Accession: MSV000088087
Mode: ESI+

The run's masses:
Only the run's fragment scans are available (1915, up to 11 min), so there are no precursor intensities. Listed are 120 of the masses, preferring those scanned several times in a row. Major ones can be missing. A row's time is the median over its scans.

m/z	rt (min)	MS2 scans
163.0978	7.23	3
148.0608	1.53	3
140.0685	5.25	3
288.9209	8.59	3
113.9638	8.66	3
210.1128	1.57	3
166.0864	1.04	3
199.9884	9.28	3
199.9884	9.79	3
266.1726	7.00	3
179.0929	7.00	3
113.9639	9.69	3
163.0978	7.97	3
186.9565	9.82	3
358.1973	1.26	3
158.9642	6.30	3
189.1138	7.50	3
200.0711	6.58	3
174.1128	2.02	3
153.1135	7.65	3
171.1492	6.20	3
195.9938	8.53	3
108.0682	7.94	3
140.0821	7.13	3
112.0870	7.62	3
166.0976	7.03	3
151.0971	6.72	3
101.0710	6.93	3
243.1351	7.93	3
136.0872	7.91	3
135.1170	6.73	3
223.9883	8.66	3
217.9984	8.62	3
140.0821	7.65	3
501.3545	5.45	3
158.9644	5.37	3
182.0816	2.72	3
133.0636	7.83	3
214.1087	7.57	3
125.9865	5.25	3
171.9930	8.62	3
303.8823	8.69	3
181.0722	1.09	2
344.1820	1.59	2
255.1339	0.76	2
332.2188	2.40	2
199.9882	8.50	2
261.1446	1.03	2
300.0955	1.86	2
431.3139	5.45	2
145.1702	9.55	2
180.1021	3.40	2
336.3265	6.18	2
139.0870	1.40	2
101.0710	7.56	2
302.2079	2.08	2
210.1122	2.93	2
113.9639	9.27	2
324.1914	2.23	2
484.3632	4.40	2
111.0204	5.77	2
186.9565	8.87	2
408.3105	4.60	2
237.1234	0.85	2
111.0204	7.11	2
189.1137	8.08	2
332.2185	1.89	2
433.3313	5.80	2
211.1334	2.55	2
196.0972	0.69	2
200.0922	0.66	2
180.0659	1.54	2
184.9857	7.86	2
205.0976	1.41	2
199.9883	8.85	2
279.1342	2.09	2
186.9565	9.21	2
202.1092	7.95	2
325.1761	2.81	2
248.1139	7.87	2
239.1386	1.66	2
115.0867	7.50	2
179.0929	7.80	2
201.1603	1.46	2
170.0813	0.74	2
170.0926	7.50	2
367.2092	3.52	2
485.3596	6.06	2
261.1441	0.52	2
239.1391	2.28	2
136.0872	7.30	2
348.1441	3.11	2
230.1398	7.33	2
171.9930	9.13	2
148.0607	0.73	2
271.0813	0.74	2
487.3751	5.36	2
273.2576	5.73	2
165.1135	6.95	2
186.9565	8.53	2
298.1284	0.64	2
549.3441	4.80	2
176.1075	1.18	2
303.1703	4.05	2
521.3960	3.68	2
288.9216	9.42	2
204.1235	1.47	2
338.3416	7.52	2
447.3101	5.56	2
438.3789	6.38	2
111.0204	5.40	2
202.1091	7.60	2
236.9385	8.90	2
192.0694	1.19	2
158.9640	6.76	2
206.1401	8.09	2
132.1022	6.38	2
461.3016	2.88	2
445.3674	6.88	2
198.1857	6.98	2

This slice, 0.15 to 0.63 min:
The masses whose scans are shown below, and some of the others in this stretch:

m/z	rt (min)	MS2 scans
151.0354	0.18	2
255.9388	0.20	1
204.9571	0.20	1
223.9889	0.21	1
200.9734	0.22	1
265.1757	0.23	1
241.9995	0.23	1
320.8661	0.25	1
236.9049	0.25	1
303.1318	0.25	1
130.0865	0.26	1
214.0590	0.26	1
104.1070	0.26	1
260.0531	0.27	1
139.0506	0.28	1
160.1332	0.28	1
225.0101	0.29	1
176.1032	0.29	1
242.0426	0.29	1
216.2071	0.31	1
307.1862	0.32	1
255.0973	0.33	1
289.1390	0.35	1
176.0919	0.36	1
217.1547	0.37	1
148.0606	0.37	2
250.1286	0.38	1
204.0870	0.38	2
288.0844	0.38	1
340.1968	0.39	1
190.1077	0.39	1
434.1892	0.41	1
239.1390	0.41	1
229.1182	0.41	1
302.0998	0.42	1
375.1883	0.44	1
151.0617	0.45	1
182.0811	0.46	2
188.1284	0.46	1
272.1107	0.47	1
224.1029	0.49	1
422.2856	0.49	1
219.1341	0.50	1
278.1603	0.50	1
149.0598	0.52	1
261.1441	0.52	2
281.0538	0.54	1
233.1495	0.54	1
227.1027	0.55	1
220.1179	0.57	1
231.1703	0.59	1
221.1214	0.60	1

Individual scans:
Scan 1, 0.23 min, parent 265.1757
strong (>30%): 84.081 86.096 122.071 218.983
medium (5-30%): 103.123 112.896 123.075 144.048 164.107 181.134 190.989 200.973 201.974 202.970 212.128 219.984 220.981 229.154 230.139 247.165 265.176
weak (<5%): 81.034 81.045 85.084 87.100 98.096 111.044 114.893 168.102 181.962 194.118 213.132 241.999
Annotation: C11H25N2O5+; most likely C11H24N2O5 as [M+H]+. No structure assigned.

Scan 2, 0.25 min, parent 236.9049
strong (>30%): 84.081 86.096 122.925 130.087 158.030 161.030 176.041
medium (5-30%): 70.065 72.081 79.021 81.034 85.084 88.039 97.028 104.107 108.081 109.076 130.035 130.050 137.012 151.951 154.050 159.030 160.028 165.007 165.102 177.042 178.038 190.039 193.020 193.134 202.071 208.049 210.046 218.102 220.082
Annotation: No formula scored well. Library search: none.

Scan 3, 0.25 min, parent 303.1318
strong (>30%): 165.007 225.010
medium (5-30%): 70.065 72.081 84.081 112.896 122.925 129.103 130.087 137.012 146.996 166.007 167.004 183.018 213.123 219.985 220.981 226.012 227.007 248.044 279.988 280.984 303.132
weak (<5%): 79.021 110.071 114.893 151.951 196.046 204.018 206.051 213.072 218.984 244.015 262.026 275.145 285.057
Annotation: Comes out with scan 1, and the two masses fit one molecule, C11H24N2O5, as [M+H]+ there and [M+K]+ here. The ion is then C11H24KN2O5+.
Peaks:
- 70.065: C4H8N+
- 72.081: C4H10N+
- 84.081: C5H10N+
- 129.103: C6H13N2O+
- 130.087: C6H12NO2+
- 137.012: C4H6KN2O+
- 146.996: C5H4KN2O+
- 165.007: C5H6KN2O2+
- 213.123: C10H17N2O3+
- 303.132: C11H24KN2O5+ (precursor)

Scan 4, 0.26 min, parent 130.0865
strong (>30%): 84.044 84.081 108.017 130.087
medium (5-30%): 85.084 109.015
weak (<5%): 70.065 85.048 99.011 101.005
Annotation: Tentatively Pipecolic acid, O=C(O)C1CCCCN1 (C6H11NO2, [M+H]+). Likely class: Carboxylic acids and derivatives.
Peaks:
- 84.044: C4H6NO+
- 84.081: C5H10N+
- 130.087: C6H12NO2+ (precursor)
Structure candidates for C6H11NO2 [M+H]+, most likely first:
- 67% Pipecolic acid, O=C(O)C1CCCCN1
- 33% something else

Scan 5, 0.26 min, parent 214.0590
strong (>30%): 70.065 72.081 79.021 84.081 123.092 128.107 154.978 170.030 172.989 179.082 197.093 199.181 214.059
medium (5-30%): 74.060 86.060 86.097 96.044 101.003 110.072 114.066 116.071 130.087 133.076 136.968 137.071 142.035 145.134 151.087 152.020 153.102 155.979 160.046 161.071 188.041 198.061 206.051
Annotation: Tentative composition C6H13KN3O3+. A better scan would help confirm this. Some main peaks are unassigned, so the spectrum may be mixed.

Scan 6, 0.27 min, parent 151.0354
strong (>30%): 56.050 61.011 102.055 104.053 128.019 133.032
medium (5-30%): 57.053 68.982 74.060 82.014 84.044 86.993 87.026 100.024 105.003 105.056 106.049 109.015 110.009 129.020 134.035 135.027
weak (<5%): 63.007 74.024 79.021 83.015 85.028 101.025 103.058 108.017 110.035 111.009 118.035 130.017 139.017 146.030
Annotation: Likely magnesium adduct ion: MgC5H7N2O2+. A better scan would help confirm this.

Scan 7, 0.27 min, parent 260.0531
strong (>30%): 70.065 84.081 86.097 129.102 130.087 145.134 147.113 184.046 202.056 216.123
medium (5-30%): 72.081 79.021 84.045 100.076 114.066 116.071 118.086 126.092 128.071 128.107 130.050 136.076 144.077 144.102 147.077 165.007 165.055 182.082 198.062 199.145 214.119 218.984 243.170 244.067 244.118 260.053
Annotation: Tentative composition C6H15NO8P+. The call may need more than this one scan.

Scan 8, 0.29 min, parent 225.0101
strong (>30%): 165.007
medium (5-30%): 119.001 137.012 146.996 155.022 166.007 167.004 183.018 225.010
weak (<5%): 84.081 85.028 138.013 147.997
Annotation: Tentative composition C7H10KN2O2S+.
Peaks:
- 119.001: C4H4KN2+
- 137.012: C4H6KN2O+
- 146.996: C5H4KN2O+
- 155.022: C4H8KN2O2+
- 165.007: C5H6KN2O2+
- 167.004: C5H8KN2S+
- 225.010: C7H10KN2O2S+ (precursor)

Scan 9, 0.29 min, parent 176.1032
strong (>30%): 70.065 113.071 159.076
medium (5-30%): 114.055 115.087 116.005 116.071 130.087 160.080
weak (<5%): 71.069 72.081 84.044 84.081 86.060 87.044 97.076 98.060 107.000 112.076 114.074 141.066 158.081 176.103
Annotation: [M+H]+ of Citrulline (C6H13N3O3); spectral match. NC(=O)NCCCC(N)C(=O)O.
Peaks:
- 70.065: C4H8N+
- 86.060: C4H8NO+
- 97.076: C5H9N2+
- 113.071: C5H9N2O+
- 114.055: C5H8NO2+
- 115.087: C5H11N2O+
- 116.071: C5H10NO2+ (piece *CCCC(N)C(=O)O)
- 141.066: C6H9N2O2+
- 159.076: C6H11N2O3+
- 176.103: C6H14N3O3+ (precursor)

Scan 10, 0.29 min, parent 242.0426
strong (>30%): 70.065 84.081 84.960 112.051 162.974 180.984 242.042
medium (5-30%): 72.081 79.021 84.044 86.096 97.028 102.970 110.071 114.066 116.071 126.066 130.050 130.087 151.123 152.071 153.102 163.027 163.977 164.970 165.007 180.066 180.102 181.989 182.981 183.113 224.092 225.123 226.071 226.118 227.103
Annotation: Ion formula C8H13KNO5+; adduct and structure open. Another ion of the same compound would help confirm this.

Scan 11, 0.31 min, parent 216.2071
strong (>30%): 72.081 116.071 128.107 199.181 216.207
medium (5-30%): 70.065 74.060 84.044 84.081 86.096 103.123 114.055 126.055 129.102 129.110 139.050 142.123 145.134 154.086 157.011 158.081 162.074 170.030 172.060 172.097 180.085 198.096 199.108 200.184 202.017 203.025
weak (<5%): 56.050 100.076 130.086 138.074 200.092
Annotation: C11H26N3O+; most likely C11H25N3O as [M+H]+. No structure assigned. A better scan would help confirm this.
Peaks:
- 56.050: C3H6N+
- 70.065: C4H8N+
- 72.081: C4H10N+
- 74.060: C3H8NO+
- 84.044: C4H6NO+
- 84.081: C5H10N+
- 86.096: C5H12N+
- 100.076: C5H10NO+
- 103.123: C5H15N2+
- 128.107: C7H14NO+
- 129.102: C6H13N2O+
- 142.123: C8H16NO+
- 145.134: C7H17N2O+
- 199.181: C11H23N2O+
- 216.207: C11H26N3O+ (precursor)

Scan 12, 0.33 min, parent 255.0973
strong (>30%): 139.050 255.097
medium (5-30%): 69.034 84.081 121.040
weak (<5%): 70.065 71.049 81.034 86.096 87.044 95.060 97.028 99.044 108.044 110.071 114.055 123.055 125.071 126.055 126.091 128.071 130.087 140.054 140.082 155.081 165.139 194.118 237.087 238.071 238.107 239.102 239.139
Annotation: Tentative composition C11H15N2O5+. A better scan would help confirm this.
Peaks:
- 69.034: C4H5O+
- 70.065: C4H8N+
- 81.034: C5H5O+
- 84.081: C5H10N+
- 121.040: C6H5N2O+
- 123.055: C6H7N2O+
- 125.071: C6H9N2O+
- 126.055: C6H8NO2+
- 130.087: C6H12NO2+
- 139.050: C6H7N2O2+
- 237.087: C11H13N2O4+
- 255.097: C11H15N2O5+ (precursor)

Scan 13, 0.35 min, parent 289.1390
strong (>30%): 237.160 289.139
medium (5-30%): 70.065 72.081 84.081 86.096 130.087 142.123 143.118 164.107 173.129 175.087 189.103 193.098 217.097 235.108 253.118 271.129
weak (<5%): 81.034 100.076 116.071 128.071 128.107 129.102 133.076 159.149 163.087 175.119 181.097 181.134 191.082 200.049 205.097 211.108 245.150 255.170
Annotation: Tentative composition C12H21N2O6+. Another ion of the same compound would help confirm this.
Peaks:
- 70.065: C4H8N+
- 72.081: C4H10N+
- 81.034: C5H5O+
- 84.081: C5H10N+
- 86.096: C5H12N+
- 100.076: C5H10NO+
- 116.071: C5H10NO2+
- 129.102: C6H13N2O+
- 130.087: C6H12NO2+
- 142.123: C8H16NO+
- 143.118: C7H15N2O+
- 159.149: C8H19N2O+
- 163.087: C9H11N2O+
- 164.107: C10H14NO+
- 173.129: C8H17N2O2+
- 175.087: C10H11N2O+
- 181.097: C9H13N2O2+
- 189.103: C11H13N2O+
- 193.098: C10H13N2O2+
- 205.097: C11H13N2O2+
- 211.108: C10H15N2O3+
- 217.097: C12H13N2O2+
- 235.108: C12H15N2O3+
- 245.150: C11H21N2O4+
- 253.118: C12H17N2O4+
- 271.129: C12H19N2O5+
- 289.139: C12H21N2O6+ (precursor)

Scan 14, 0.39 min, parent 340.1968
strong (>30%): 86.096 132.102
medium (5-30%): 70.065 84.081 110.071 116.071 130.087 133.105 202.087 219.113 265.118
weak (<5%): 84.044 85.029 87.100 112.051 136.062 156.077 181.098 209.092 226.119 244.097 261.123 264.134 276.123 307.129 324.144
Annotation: By mass alone: 132.102 C6H14NO2+, 130.087 C6H12NO2+, 116.071 C5H10NO2+, 110.071 C5H8N3+, 86.096 C5H12N+, 84.081 C5H10N+, 70.065 C4H8N+. Candidate ion formulas, none certain: C14H30NO8+, score 0.47. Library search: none.

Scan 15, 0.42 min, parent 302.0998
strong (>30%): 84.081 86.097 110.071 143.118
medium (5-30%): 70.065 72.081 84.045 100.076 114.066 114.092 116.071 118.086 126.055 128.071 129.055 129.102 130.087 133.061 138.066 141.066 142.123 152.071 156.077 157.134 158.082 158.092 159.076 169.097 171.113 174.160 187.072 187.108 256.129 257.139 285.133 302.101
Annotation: By mass alone: 171.113 C8H15N2O2+, 169.097 C8H13N2O2+, 159.076 C6H11N2O3+, 158.092 C6H12N3O2+, 158.082 C7H12NO3+, 157.134 C8H17N2O+, 156.077 C6H10N3O2+, 152.071 C8H10NO2+, 143.118 C7H15N2O+, 142.123 C8H16NO+, 141.066 C6H9N2O2+, 138.066 C6H8N3O+, 130.087 C6H12NO2+, 129.102 C6H13N2O+, 129.055 C6H9O3+, 128.071 C6H10NO2+, 126.055 C6H8NO2+, 118.086 C5H12NO2+, 116.071 C5H10NO2+, 114.092 C6H12NO+, 114.066 C4H8N3O+, 110.071 C5H8N3+, 100.076 C5H10NO+, 86.097 C5H12N+, 84.081 C5H10N+, 84.045 C4H6NO+, 72.081 C4H10N+, 70.065 C4H8N+. No formula scored well. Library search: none.

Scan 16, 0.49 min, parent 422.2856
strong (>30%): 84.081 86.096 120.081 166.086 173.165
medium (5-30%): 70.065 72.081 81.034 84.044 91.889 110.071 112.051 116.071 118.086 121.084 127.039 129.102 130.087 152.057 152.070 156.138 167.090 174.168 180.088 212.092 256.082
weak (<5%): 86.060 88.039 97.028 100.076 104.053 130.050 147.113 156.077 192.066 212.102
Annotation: By mass alone: 173.165 C9H21N2O+, 156.138 C9H18NO+, 130.087 C6H12NO2+, 129.102 C6H13N2O+, 127.039 C6H7O3+, 120.081 C8H10N+, 118.086 C5H12NO2+, 116.071 C5H10NO2+, 112.051 C4H6N3O+, 110.071 C5H8N3+, 86.096 C5H12N+, 84.081 C5H10N+, 84.044 C4H6NO+, 81.034 C5H5O+, 72.081 C4H10N+, 70.065 C4H8N+. No formula scored well. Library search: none.

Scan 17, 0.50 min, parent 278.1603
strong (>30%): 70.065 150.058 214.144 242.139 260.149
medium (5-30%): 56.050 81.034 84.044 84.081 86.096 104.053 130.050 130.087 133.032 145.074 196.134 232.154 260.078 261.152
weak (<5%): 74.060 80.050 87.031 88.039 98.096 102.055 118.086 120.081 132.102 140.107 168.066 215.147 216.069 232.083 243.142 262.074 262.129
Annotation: Tentative composition C12H24NO6+.
Peaks:
- 56.050: C3H6N+
- 70.065: C4H8N+
- 80.050: C5H6N+
- 81.034: C5H5O+
- 84.044: C4H6NO+
- 84.081: C5H10N+
- 86.096: C5H12N+
- 98.096: C6H12N+
- 130.050: C5H8NO3+
- 130.087: C6H12NO2+
- 196.134: C11H18NO2+
- 214.144: C11H20NO3+
- 232.154: C11H22NO4+
- 242.139: C12H20NO4+
- 260.149: C12H22NO5+

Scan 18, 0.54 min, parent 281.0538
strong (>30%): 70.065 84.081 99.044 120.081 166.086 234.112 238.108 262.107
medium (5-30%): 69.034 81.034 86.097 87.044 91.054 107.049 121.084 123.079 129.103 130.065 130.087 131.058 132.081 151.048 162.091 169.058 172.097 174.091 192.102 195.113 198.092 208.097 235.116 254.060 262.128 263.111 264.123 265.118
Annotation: [M+K]+ of C10H14N2O5, probably Thymidine, Cc1cn(C2CC(O)C(CO)O2)c(=O)[nH]c1=O. Another ion of the same compound would help confirm this.
Peaks:
- 69.034: C4H5O+
- 70.065: C4H8N+
- 81.034: C5H5O+
- 84.081: C5H10N+
- 86.097: C5H12N+
- 87.044: C4H7O2+
- 91.054: C7H7+
- 99.044: C5H7O2+
- 107.049: C7H7O+
- 120.081: C8H10N+
- 129.103: C6H13N2O+
- 130.065: C9H8N+
- 130.087: C6H12NO2+
- 132.081: C9H10N+
- 166.086: C9H12NO2+
- 172.097: C8H14NO3+

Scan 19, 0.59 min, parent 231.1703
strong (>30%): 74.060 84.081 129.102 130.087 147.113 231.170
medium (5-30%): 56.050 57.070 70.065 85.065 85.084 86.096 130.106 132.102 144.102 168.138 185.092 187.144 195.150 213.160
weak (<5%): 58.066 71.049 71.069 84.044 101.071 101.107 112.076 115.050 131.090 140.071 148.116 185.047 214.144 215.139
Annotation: C11H23N2O3+; most likely C11H22N2O3 as [M+H]+. No structure assigned. Likely class: Carboxylic acids and derivatives.
Peaks:
- 56.050: C3H6N+
- 57.070: C4H9+
- 70.065: C4H8N+
- 74.060: C3H8NO+
- 84.081: C5H10N+
- 85.065: C5H9O+
- 86.096: C5H12N+
- 129.102: C6H13N2O+
- 130.087: C6H12NO2+
- 132.102: C6H14NO2+
- 144.102: C7H14NO2+
- 147.113: C6H15N2O2+
- 168.138: C10H18NO+
- 187.144: C9H19N2O2+
- 195.150: C11H19N2O+
- 213.160: C11H21N2O2+
- 214.144: C11H20NO3+
- 215.139: C10H19N2O3+
- 231.170: C11H23N2O3+ (precursor)
Structure candidates for C11H22N2O3 [M+H]+, most likely first:
- 11% 6-amino-2-(3-methylbutanoylamino)hexanoic acid, CC(C)CC(=O)NC(CCCCN)C(=O)O
- 89% something else

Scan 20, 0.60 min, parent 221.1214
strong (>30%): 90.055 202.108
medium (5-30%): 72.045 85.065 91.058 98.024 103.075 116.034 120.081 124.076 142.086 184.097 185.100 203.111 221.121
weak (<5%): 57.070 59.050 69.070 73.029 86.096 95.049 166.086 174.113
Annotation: [M+H]+ of C9H17NO5, probably pantothenic acid, CC(C)(CO)C(O)C(=O)NCCC(=O)O. The selected precursor is its M+1 isotope peak.

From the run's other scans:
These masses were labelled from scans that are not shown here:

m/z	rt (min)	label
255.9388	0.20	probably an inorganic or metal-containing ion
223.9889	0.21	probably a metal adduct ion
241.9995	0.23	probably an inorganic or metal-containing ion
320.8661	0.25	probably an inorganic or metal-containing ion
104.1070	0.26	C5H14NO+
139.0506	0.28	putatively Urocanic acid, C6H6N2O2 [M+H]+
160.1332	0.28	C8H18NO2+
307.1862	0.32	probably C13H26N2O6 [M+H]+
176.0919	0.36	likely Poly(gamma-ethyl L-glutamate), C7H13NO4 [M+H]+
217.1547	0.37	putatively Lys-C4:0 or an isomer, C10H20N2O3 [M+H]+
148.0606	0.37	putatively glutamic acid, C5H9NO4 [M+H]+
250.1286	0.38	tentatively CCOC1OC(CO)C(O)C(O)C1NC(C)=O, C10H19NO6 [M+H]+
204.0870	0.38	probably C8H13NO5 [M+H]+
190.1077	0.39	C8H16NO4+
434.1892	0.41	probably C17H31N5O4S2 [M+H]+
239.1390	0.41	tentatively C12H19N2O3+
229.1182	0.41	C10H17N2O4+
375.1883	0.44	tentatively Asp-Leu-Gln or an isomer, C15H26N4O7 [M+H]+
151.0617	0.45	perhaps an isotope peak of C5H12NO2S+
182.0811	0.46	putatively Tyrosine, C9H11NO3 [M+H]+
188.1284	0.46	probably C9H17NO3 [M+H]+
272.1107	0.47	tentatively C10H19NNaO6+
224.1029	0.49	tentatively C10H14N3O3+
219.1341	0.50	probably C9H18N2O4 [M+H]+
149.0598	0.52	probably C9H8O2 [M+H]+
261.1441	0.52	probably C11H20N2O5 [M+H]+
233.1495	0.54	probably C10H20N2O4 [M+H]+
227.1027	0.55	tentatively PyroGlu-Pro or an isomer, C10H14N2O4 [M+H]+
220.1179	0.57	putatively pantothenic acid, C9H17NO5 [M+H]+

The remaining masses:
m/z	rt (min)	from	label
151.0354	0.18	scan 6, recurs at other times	probably a magnesium adduct ion (perhaps background, or a peak's tail)
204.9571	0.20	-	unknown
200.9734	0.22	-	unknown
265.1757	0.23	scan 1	probably C11H24N2O5 [M+H]+
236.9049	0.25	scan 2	unknown
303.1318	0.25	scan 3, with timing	probably [M+K]+ of the molecule that gives 265.1757 (C11H24N2O5)
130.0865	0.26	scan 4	tentatively Pipecolic acid, C6H11NO2 [M+H]+
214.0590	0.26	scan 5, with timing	probably [M+K]+ of the molecule that gives 176.1032 (putatively Citrulline)
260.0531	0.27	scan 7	tentatively C6H15NO8P+
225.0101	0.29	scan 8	tentatively C7H10KN2O2S+
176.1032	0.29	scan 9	putatively Citrulline, C6H13N3O3 [M+H]+
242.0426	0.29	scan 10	probably C8H13KNO5+
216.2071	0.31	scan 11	probably C11H25N3O [M+H]+
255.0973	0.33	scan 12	tentatively C11H15N2O5+
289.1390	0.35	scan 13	tentatively C12H21N2O6+
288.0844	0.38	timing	probably [M+K]+ of the molecule that gives 250.1286 (tentatively CCOC1OC(CO)C(O)C(O)C1NC(C)=O)
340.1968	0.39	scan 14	unknown
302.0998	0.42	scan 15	unknown
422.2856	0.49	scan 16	unknown
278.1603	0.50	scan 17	tentatively C12H24NO6+
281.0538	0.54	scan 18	likely Thymidine, C10H14N2O5 [M+K]+
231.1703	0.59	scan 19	probably C11H22N2O3 [M+H]+
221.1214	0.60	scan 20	perhaps an isotope peak of C9H18NO5+

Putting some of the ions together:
- At 0.23 min, 2 masses probably come from one molecule, C11H24N2O5: 265.1757 [M+H]+ and 303.1318 [M+K]+.
- At 0.29 min, 2 masses probably come from one molecule, putatively Citrulline (C6H13N3O3): 176.1032 [M+H]+ and 214.0590 [M+K]+.
- At 0.38 min, 2 masses probably come from one molecule, tentatively CCOC1OC(CO)C(O)C(O)C1NC(C)=O (C10H19NO6): 250.1286 [M+H]+ and 288.0844 [M+K]+.